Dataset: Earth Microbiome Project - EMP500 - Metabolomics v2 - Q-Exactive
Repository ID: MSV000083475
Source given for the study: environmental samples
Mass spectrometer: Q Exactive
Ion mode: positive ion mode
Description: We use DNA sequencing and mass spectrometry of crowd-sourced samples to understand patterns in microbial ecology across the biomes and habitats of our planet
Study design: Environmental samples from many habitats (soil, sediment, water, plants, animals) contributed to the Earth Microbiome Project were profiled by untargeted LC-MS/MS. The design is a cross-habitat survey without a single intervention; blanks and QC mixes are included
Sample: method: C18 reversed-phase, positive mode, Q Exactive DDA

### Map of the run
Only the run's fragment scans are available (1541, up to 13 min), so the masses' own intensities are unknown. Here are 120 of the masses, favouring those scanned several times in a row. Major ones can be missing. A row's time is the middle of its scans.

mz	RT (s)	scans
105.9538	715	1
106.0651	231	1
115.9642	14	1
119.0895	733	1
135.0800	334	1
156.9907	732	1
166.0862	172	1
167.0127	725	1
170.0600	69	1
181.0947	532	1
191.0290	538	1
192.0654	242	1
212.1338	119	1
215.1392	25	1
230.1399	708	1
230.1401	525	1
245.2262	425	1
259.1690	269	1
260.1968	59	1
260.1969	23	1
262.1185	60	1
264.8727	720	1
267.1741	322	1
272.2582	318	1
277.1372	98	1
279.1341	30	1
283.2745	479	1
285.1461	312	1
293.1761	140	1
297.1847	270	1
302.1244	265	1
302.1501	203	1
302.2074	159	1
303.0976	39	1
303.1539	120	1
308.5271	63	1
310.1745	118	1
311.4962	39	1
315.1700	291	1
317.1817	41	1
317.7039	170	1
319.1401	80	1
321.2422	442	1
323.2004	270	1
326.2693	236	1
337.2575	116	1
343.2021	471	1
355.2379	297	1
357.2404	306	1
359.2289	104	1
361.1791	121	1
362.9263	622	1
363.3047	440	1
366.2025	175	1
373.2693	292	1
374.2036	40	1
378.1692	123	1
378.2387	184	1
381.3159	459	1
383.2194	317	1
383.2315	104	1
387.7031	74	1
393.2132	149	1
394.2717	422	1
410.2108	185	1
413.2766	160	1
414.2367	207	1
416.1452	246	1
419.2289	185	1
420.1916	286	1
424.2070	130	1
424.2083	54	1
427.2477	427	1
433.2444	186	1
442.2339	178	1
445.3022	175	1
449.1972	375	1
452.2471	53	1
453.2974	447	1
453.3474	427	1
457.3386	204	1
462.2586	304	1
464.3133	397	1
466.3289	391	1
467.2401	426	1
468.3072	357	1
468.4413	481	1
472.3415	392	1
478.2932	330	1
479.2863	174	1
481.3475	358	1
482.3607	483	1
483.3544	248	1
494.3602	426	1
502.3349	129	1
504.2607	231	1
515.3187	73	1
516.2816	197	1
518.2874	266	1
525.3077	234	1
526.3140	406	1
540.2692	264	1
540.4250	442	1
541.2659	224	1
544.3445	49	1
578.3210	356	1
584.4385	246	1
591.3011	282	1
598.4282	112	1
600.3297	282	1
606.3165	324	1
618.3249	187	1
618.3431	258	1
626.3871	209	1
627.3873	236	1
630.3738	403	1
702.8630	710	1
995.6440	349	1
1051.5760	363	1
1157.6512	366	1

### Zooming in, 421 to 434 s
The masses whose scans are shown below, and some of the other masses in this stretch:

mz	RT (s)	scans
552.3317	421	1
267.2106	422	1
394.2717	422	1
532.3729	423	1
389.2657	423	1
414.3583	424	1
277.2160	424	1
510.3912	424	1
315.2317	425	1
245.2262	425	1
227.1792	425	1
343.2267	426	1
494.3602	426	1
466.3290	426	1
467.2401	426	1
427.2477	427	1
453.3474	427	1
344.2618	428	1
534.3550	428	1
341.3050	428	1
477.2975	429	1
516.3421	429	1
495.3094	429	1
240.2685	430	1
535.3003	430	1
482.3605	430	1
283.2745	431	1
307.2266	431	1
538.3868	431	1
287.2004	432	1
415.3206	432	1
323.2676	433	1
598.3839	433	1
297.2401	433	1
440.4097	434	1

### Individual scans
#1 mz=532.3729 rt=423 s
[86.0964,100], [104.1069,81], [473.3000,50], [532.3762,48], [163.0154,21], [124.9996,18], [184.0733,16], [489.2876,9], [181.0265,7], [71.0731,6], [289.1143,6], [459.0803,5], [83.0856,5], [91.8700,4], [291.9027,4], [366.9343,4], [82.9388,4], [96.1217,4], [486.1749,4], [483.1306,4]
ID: Probably LPC O-18:0, C26H56NO6P, as [M+Na]+. A better scan would help confirm this.
Peaks: 532.3762 = C26H56NNaO6P+ (precursor); 473.3000 = C23H47NaO6P+ (loss of C3H9N); 104.1069 = C5H14NO+; 86.0964 = C5H12N+; 83.0856 = C6H11+

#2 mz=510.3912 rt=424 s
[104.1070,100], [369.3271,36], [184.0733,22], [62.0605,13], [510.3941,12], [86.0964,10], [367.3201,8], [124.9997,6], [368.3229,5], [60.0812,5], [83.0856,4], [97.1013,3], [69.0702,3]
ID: Elutes with scan 1, and the two masses fit one molecule, C26H56NO6P, as [M+Na]+ there and [M+H]+ here. The ion is then C26H57NO6P+.
Peaks: 510.3941 = C26H57NO6P+ (precursor); 367.3201 = C23H43O3+; 184.0733 = C5H15NO4P+; 124.9997 = C2H6O4P+; 104.1070 = C5H14NO+; 86.0964 = C5H12N+; 83.0856 = C6H11+; 62.0605 = C2H8NO+; 60.0812 = C3H10N+

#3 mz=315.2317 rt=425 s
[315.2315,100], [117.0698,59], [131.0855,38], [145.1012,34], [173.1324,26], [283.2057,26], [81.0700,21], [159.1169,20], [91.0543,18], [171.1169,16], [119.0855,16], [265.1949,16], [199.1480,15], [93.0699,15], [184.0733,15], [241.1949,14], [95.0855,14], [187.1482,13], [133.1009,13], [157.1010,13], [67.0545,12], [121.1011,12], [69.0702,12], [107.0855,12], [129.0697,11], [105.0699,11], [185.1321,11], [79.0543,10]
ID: Precursor loses CH4O to 283.2057. Small ions: 173.1324 C13H17+, 171.1169 C13H15+, 159.1169 C12H15+, 157.1010 C12H13+, 145.1012 C11H13+, 133.1009 C10H13+, 131.0855 C10H11+, 129.0697 C10H9+, 121.1011 C9H13+, 119.0855 C9H11+, 117.0698 C9H9+, 107.0855 C8H11+, 105.0699 C8H9+, 95.0855 C7H11+, 93.0699 C7H9+, 91.0543 C7H7+, 81.0700 C6H9+, 79.0543 C6H7+, 69.0702 C5H9+, 67.0545 C5H7+.

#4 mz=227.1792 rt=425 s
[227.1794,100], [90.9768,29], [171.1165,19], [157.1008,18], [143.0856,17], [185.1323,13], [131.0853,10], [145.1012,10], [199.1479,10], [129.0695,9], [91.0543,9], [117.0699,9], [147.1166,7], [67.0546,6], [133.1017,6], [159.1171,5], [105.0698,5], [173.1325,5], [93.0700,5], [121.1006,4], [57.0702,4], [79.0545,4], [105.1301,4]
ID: Ion formula C17H23+; adduct and structure open.
Structure candidates for C17H24O [M+H-H2O]+, most likely first: 1,1,4a,6-tetramethyl-3,4,9,9a-tetrahydro-2H-fluoren-9-ol, Cc1ccc2c(c1)C1(C)CCCC(C)(C)C1C2O (26%); 1,4a,7-trimethyl-2,3,4,9,10,10a-hexahydrophenanthren-1-ol, Cc1ccc2c(c1)CCC1C(C)(O)CCCC21C (8%); 1,4a,6-trimethyl-2,3,4,9,10,10a-hexahydrophenanthren-1-ol, Cc1ccc2c(c1)C1(C)CCCC(C)(O)C1CC2 (4%); 1,1,4a,9-tetramethyl-2,3,4,9a-tetrahydrofluoren-9-ol, CC1(C)CCCC2(C)c3ccccc3C(C)(O)C12 (3%); other (59%)
Peaks: 227.1794 = C17H23+ (precursor); 199.1479 = C15H19+ (loss of C2H4); 185.1323 = C14H17+ (loss of C3H6); 173.1325 = C13H17+ (loss of C4H6); 171.1165 = C13H15+ (loss of C4H8); 159.1171 = C12H15+ (loss of C5H8); 157.1008 = C12H13+ (loss of C5H10); 147.1166 = C11H15+ (loss of C6H8); 145.1012 = C11H13+ (loss of C6H10); 143.0856 = C11H11+ (loss of C6H12); 133.1017 = C10H13+ (loss of C7H10); 131.0853 = C10H11+ (loss of C7H12); 129.0695 = C10H9+ (loss of C7H14); 121.1006 = C9H13+ (loss of C8H10); 117.0699 = C9H9+ (loss of C8H14); 105.0698 = C8H9+ (loss of C9H14); 93.0700 = C7H9+ (loss of C10H14); 91.0543 = C7H7+ (loss of C10H16); 79.0545 = C6H7+ (loss of C11H16); 67.0546 = C5H7+ (loss of C12H16); 57.0702 = C4H9+ (loss of C13H14)

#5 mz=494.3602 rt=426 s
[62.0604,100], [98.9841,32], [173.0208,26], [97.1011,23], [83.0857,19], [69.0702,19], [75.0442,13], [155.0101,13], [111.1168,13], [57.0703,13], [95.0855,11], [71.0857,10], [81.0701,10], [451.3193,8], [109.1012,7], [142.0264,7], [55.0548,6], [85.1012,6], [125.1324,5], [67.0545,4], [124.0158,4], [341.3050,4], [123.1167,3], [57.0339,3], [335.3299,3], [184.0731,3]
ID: A weak lead: LPE O-20:1, C25H52NO6P, [M+H]+.
Peaks: 451.3193 = C23H48O6P+ (loss of C2H5N); 173.0208 = C3H10O6P+; 155.0101 = C3H8O5P+; 142.0264 = C2H9NO4P+; 125.1324 = C9H17+; 111.1168 = C8H15+; 109.1012 = C8H13+; 98.9841 = H4O4P+; 97.1011 = C7H13+; 95.0855 = C7H11+; 85.1012 = C6H13+; 83.0857 = C6H11+; 81.0701 = C6H9+; 75.0442 = C3H7O2+; 71.0857 = C5H11+; 69.0702 = C5H9+; 67.0545 = C5H7+; 62.0604 = C2H8NO+; 57.0703 = C4H9+; 55.0548 = C4H7+

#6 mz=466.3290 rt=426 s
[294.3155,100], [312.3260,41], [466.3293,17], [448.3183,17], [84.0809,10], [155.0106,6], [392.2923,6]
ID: C23H49NO6P+; most likely C23H48NO6P as [M+H]+. No structure assigned. Likely class: Glycerophospholipids.
Peaks: 466.3293 = C23H49NO6P+ (precursor); 448.3183 = C23H47NO5P+ (loss of H2O); 392.2923 = C20H43NO4P+ (loss of C3H6O2); 312.3260 = C20H42NO+ (loss of C3H7O5P); 294.3155 = C20H40N+ (loss of C3H9O6P); 155.0106 = C3H8O5P+; 84.0809 = C5H10N+

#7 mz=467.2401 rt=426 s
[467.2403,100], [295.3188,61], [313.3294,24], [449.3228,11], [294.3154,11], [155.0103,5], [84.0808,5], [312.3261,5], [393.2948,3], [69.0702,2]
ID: Best ion formula, uncertain: C26H36NaO6+. Another ion of the same compound would help confirm this. Much of the strong signal is not assigned to this ion.

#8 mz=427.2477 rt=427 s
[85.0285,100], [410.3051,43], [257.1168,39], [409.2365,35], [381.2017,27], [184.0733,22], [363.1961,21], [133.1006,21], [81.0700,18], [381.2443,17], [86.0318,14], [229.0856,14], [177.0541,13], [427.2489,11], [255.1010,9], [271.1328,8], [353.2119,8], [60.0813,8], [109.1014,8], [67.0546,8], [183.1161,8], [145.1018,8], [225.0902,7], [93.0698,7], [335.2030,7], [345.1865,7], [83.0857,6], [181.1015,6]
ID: Ion formula C26H35O5+; adduct and structure open.
Peaks: 427.2489 = C26H35O5+ (precursor); 409.2365 = C26H33O4+ (loss of H2O); 363.1961 = C24H27O3+; 353.2119 = C23H29O3+ (loss of C3H6O2); 271.1328 = C17H19O3+ (loss of C9H16O2); 257.1168 = C16H17O3+ (loss of C10H18O2); 255.1010 = C16H15O3+ (loss of C10H20O2); 229.0856 = C14H13O3+ (loss of C12H22O2); 225.0902 = C15H13O2+; 183.1161 = C14H15+; 181.1015 = C14H13+; 177.0541 = C10H9O3+; 145.1018 = C11H13+; 133.1006 = C10H13+; 109.1014 = C8H13+; 93.0698 = C7H9+; 85.0285 = C4H5O2+; 83.0857 = C6H11+; 81.0700 = C6H9+; 67.0546 = C5H7+

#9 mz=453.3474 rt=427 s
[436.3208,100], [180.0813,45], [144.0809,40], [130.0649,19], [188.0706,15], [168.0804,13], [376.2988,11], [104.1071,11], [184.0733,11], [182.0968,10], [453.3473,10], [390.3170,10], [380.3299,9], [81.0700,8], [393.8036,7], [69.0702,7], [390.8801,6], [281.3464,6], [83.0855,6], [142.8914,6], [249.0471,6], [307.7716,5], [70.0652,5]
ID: Best ion formula, uncertain: C29H45N2O2+.
Structure candidates for C29H44N2O2 [M+H]+, most likely first: CCCCCC=CCC=CCCCCCCCCNC(Cc1c[nH]c2ccccc12)C(=O)O (24%); CCCCCCCCC=CCCCCCCCC1NC(C(=O)O)Cc2c1[nH]c1ccccc21 (in silico) (6%); other (70%)
Peaks: 453.3473 = C29H45N2O2+ (precursor); 436.3208 = C29H42NO2+ (loss of NH3); 380.3299 = C27H42N+ (loss of C2H3NO2); 376.2988 = C27H38N+ (loss of C2H7NO2); 188.0706 = C11H10NO2+; 182.0968 = C13H12N+; 180.0813 = C13H10N+; 168.0804 = C12H10N+; 144.0809 = C10H10N+; 130.0649 = C9H8N+; 104.1071 = C5H14NO+; 83.0855 = C6H11+; 81.0700 = C6H9+; 70.0652 = C4H8N+; 69.0702 = C5H9+

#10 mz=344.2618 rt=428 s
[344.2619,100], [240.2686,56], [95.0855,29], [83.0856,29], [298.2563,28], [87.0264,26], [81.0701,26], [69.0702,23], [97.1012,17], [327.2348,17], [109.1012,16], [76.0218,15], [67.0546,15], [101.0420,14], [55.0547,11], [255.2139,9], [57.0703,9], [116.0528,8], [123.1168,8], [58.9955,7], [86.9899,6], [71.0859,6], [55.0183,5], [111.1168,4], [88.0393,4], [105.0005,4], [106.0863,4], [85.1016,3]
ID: C19H38NO2S+; most likely C19H37NO2S as [M+H]+. No structure assigned. Likely class: Carboxylic acids and derivatives.
Structure candidates for C19H37NO2S [M+H]+, most likely first: CCCCCCCCCCCCCCCC1NC(C(=O)O)CS1 (in silico) (21%); other (79%)
Peaks: 344.2619 = C19H38NO2S+ (precursor); 327.2348 = C19H35O2S+ (loss of NH3); 298.2563 = C18H36NS+ (loss of CH2O2); 255.2139 = C16H31S+ (loss of C3H7NO2); 240.2686 = C16H34N+ (loss of C3H4O2S); 123.1168 = C9H15+; 116.0528 = C5H10NS+; 111.1168 = C8H15+; 109.1012 = C8H13+; 106.0863 = C4H12NO2+; 105.0005 = C3H5O2S+; 101.0420 = C5H9S+; 97.1012 = C7H13+; 95.0855 = C7H11+; 88.0393 = C3H6NO2+; 87.0264 = C4H7S+; 86.9899 = C3H3OS+; 85.1016 = C6H13+; 83.0856 = C6H11+; 81.0701 = C6H9+; 76.0218 = C2H6NS+; 71.0859 = C5H11+; 69.0702 = C5H9+; 67.0546 = C5H7+; 58.9955 = C2H3S+; 57.0703 = C4H9+; 55.0547 = C4H7+; 55.0183 = C3H3O+

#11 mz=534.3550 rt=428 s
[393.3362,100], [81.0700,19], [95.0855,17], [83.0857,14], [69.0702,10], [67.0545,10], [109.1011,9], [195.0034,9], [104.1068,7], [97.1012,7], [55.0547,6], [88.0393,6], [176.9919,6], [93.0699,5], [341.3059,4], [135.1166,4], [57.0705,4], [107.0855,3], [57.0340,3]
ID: lysophosphatidylethanolamine; LPE 22:2; C27H52NO7P; [M+H]+.
Peaks: 393.3362 = C25H45O3+ (loss of C2H8NO4P); 341.3059 = C21H41O3+ (loss of C6H12NO4P); 109.1011 = C8H13+; 97.1012 = C7H13+; 95.0855 = C7H11+; 93.0699 = C7H9+; 88.0393 = C3H6NO2+; 83.0857 = C6H11+; 81.0700 = C6H9+; 69.0702 = C5H9+; 67.0545 = C5H7+; 55.0547 = C4H7+

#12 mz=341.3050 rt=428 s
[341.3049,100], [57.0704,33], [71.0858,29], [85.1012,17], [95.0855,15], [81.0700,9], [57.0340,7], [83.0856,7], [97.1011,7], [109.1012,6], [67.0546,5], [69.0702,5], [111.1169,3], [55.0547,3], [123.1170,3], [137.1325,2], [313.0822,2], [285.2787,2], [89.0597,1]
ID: Ion formula C21H41O3+; adduct and structure open. Likely class: Glycerolipids.
Peaks: 341.3049 = C21H41O3+ (precursor); 285.2787 = C18H37O2+ (loss of C3H4O); 137.1325 = C10H17+; 123.1170 = C9H15+; 111.1169 = C8H15+; 109.1012 = C8H13+; 97.1011 = C7H13+; 95.0855 = C7H11+; 85.1012 = C6H13+; 83.0856 = C6H11+; 81.0700 = C6H9+; 71.0858 = C5H11+; 69.0702 = C5H9+; 67.0546 = C5H7+; 57.0704 = C4H9+; 57.0340 = C3H5O+; 55.0547 = C4H7+

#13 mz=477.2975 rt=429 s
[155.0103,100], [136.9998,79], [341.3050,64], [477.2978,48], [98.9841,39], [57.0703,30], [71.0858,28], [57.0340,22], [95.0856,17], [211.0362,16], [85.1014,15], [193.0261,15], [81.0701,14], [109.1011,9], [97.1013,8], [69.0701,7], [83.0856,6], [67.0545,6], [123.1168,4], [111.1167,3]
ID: Best ion formula, uncertain: C24H46O7P+. Another ion of the same compound would help confirm this.
Peaks: 477.2978 = C24H46O7P+ (precursor); 341.3050 = C21H41O3+ (loss of C3H5O4P); 211.0362 = C6H12O6P+; 193.0261 = C6H10O5P+; 155.0103 = C3H8O5P+; 136.9998 = C3H6O4P+; 123.1168 = C9H15+; 109.1011 = C8H13+; 98.9841 = H4O4P+; 97.1013 = C7H13+; 95.0856 = C7H11+; 85.1014 = C6H13+; 83.0856 = C6H11+; 81.0701 = C6H9+; 71.0858 = C5H11+; 69.0701 = C5H9+; 67.0545 = C5H7+; 57.0703 = C4H9+; 57.0340 = C3H5O+

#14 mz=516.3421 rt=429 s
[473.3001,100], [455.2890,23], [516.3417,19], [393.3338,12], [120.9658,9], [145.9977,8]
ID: Comes out with scan 5, and the two masses fit one molecule, C25H52NO6P, as [M+H]+ there and [M+Na]+ here. Probably LPE O-20:1, C25H52NO6P, as [M+Na]+.
Peaks: 516.3417 = C25H52NNaO6P+ (precursor); 473.3001 = C23H47NaO6P+ (loss of C2H5N); 455.2890 = C23H45NaO5P+ (loss of C2H7NO); 393.3338 = C23H46NaO3+ (loss of C2H6NO3P); 145.9977 = C2H6NNaO3P+

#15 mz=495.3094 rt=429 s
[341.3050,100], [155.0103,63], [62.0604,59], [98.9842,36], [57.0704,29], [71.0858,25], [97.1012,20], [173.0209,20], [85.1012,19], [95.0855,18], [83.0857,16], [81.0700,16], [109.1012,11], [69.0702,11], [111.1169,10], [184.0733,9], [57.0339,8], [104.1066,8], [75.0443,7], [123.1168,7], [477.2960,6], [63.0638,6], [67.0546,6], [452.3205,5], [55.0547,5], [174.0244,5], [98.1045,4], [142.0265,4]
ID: Ion formula C24H48O8P+; adduct and structure open. Likely class: Glycerophospholipids.
Peaks: 477.2960 = C24H46O7P+ (loss of H2O); 341.3050 = C21H41O3+ (loss of C3H7O5P); 173.0209 = C3H10O6P+; 155.0103 = C3H8O5P+; 123.1168 = C9H15+; 111.1169 = C8H15+; 109.1012 = C8H13+; 98.9842 = H4O4P+; 97.1012 = C7H13+; 95.0855 = C7H11+; 85.1012 = C6H13+; 83.0857 = C6H11+; 81.0700 = C6H9+; 75.0443 = C3H7O2+; 71.0858 = C5H11+; 69.0702 = C5H9+; 67.0546 = C5H7+; 57.0704 = C4H9+; 57.0339 = C3H5O+; 55.0547 = C4H7+

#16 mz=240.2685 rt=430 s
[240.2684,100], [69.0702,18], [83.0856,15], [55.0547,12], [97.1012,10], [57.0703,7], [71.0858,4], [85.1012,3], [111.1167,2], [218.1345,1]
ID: Ion formula C16H34N+; adduct and structure open.
Peaks: 240.2684 = C16H34N+ (precursor); 111.1167 = C8H15+ (loss of C8H19N); 97.1012 = C7H13+ (loss of C9H21N); 85.1012 = C6H13+ (loss of C10H21N); 83.0856 = C6H11+ (loss of C10H23N); 71.0858 = C5H11+ (loss of C11H23N); 69.0702 = C5H9+ (loss of C11H25N); 57.0703 = C4H9+ (loss of C12H25N); 55.0547 = C4H7+ (loss of C12H27N)

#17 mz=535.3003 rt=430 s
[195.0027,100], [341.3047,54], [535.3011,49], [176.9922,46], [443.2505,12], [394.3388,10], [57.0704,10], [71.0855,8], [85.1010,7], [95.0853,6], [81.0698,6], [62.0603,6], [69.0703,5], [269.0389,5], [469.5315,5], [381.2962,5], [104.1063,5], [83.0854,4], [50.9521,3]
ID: [M+Na]+ of LPG 18:0, C24H49O9P.
Peaks: 535.3011 = C24H49NaO9P+ (precursor); 381.2962 = C21H42NaO4+ (loss of C3H7O5P); 341.3047 = C21H41O3+ (loss of C3H8NaO6P); 195.0027 = C3H9NaO6P+; 176.9922 = C3H7NaO5P+; 95.0853 = C7H11+; 85.1010 = C6H13+; 83.0854 = C6H11+; 81.0698 = C6H9+; 71.0855 = C5H11+; 69.0703 = C5H9+; 57.0704 = C4H9+

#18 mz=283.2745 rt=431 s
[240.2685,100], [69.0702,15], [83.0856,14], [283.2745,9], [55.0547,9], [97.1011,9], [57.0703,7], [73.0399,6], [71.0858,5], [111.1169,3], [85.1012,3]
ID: C17H35N2O+; most likely C17H34N2O as [M+H]+. No structure assigned.
Peaks: 283.2745 = C17H35N2O+ (precursor); 240.2685 = C16H34N+ (loss of HNCO); 97.1011 = C7H13+ (loss of C10H22N2O); 83.0856 = C6H11+; 73.0399 = C2H5N2O+; 71.0858 = C5H11+; 69.0702 = C5H9+; 57.0703 = C4H9+; 55.0547 = C4H7+

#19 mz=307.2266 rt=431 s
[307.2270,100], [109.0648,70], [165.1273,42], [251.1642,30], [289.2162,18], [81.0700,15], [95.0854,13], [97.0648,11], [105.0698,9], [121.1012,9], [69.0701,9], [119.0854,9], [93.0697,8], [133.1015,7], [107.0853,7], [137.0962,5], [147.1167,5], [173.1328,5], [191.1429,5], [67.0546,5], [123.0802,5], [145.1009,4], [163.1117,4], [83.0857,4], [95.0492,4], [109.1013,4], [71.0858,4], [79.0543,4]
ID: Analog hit: FA 18:3;O2 | [M+H-H2O]+ | delta +14.0157 | +CH2. Ion formula C19H31O3+. The formula is firmer than the structure.
Peaks: 307.2270 = C19H31O3+ (precursor); 289.2162 = C19H29O2+ (loss of H2O); 191.1429 = C13H19O+ (loss of C6H12O2); 173.1328 = C13H17+ (loss of C6H14O3); 165.1273 = C11H17O+ (loss of C8H14O2); 163.1117 = C11H15O+ (loss of C8H16O2); 147.1167 = C11H15+ (loss of C8H16O3); 145.1009 = C11H13+ (loss of C8H18O3); 137.0962 = C9H13O+ (loss of C10H18O2); 133.1015 = C10H13+ (loss of C9H18O3); 123.0802 = C8H11O+ (loss of C11H20O2); 121.1012 = C9H13+ (loss of C10H18O3); 119.0854 = C9H11+ (loss of C10H20O3); 109.1013 = C8H13+ (loss of C11H18O3); 109.0648 = C7H9O+ (loss of C12H22O2); 107.0853 = C8H11+; 105.0698 = C8H9+; 97.0648 = C6H9O+; 95.0854 = C7H11+; 95.0492 = C6H7O+; 93.0697 = C7H9+; 83.0857 = C6H11+; 81.0700 = C6H9+; 79.0543 = C6H7+; 71.0858 = C5H11+; 69.0701 = C5H9+; 67.0546 = C5H7+

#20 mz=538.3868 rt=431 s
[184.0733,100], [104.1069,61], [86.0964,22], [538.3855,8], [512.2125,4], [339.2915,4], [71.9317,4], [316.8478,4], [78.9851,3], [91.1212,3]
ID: Lipid: LPC 19:0 (C27H56NO7P, [M+H]+).
Peaks: 538.3855 = C27H57NO7P+ (precursor); 184.0733 = C5H15NO4P+; 104.1069 = C5H14NO+; 86.0964 = C5H12N+

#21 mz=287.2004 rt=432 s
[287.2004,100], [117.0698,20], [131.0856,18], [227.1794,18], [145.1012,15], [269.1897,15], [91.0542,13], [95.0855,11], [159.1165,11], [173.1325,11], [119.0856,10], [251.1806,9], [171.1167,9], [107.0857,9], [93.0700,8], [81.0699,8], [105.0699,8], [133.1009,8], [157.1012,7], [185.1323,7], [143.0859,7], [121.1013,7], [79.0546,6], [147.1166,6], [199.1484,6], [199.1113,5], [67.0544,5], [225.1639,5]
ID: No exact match. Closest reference: FA 20:5;O ([M+H-H2O]+ 301.2162), shifted by -14.0157 (-CH2). Ion formula C19H27O2+. Treat the relationship as a lead only.
Peaks: 287.2004 = C19H27O2+ (precursor); 269.1897 = C19H25O+ (loss of H2O); 227.1794 = C17H23+ (loss of C2H4O2); 199.1484 = C15H19+ (loss of C4H8O2); 199.1113 = C14H15O+ (loss of C5H12O); 185.1323 = C14H17+ (loss of C5H10O2); 173.1325 = C13H17+ (loss of C6H10O2); 171.1167 = C13H15+ (loss of C6H12O2); 159.1165 = C12H15+ (loss of C7H12O2); 157.1012 = C12H13+ (loss of C7H14O2); 147.1166 = C11H15+ (loss of C8H12O2); 145.1012 = C11H13+ (loss of C8H14O2); 143.0859 = C11H11+ (loss of C8H16O2); 133.1009 = C10H13+ (loss of C9H14O2); 131.0856 = C10H11+ (loss of C9H16O2); 121.1013 = C9H13+ (loss of C10H14O2); 119.0856 = C9H11+ (loss of C10H16O2); 117.0698 = C9H9+ (loss of C10H18O2); 107.0857 = C8H11+ (loss of C11H16O2); 105.0699 = C8H9+ (loss of C11H18O2); 95.0855 = C7H11+ (loss of C12H16O2); 93.0700 = C7H9+ (loss of C12H18O2); 91.0542 = C7H7+ (loss of C12H20O2); 81.0699 = C6H9+; 79.0546 = C6H7+; 67.0544 = C5H7+

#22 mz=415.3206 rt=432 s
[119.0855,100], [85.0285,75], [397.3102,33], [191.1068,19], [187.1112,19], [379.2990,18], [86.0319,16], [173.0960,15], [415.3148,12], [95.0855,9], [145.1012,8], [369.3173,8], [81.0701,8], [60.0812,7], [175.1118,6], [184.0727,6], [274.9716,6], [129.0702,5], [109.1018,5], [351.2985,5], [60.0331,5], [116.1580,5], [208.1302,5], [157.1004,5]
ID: Ion formula C27H43O3+; adduct and structure open. Likely class: Steroids and steroid derivatives.
Peaks: 397.3102 = C27H41O2+ (loss of H2O); 379.2990 = C27H39O+ (loss of 2 H2O); 191.1068 = C12H15O2+; 187.1112 = C13H15O+; 175.1118 = C12H15O+; 173.0960 = C12H13O+; 157.1004 = C12H13+; 145.1012 = C11H13+; 129.0702 = C10H9+; 119.0855 = C9H11+; 109.1018 = C8H13+; 95.0855 = C7H11+; 85.0285 = C4H5O2+; 81.0701 = C6H9+

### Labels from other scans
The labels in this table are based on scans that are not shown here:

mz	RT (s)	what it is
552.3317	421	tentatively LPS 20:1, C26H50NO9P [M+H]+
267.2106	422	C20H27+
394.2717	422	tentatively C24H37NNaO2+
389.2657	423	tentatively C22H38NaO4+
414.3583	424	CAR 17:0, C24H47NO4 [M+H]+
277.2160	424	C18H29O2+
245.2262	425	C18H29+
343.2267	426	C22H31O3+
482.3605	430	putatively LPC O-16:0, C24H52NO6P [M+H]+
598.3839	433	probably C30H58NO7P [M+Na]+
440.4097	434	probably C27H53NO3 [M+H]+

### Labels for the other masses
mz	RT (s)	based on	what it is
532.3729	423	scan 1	likely LPC O-18:0, C26H56NO6P [M+Na]+
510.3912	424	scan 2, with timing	probably [M+H]+ of the molecule that gives 532.3729 (likely LPC O-18:0)
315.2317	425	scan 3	not assigned
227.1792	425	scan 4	C17H23+
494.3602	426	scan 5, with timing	probably [M+H]+ of the molecule that gives 516.3421 (likely LPE O-20:1)
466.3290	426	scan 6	probably C23H48NO6P [M+H]+
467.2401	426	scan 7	tentatively C26H36NaO6+ (the spectrum may be mixed)
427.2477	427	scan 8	C26H35O5+
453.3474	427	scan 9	tentatively C29H45N2O2+
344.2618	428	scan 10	probably C19H37NO2S [M+H]+
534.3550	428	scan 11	LPE 22:2, C27H52NO7P [M+H]+
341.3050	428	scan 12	C21H41O3+
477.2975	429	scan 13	tentatively C24H46O7P+
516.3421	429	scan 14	likely LPE O-20:1, C25H52NO6P [M+Na]+
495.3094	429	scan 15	C24H48O8P+
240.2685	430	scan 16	C16H34N+
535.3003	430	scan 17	LPG 18:0, C24H49O9P [M+Na]+
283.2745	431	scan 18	probably C17H34N2O [M+H]+
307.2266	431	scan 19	C19H31O3+
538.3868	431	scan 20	LPC 19:0, C27H56NO7P [M+H]+
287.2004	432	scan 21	C19H27O2+
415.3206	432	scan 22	C27H43O3+
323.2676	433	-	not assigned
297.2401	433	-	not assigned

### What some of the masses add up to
- At 423 s, 2 masses probably come from one molecule, likely LPC O-18:0 (C26H56NO6P): 532.3729 [M+Na]+ and 510.3912 [M+H]+.
- At 429 s, 2 masses probably come from one molecule, likely LPE O-20:1 (C25H52NO6P): 516.3421 [M+Na]+ and 494.3602 [M+H]+.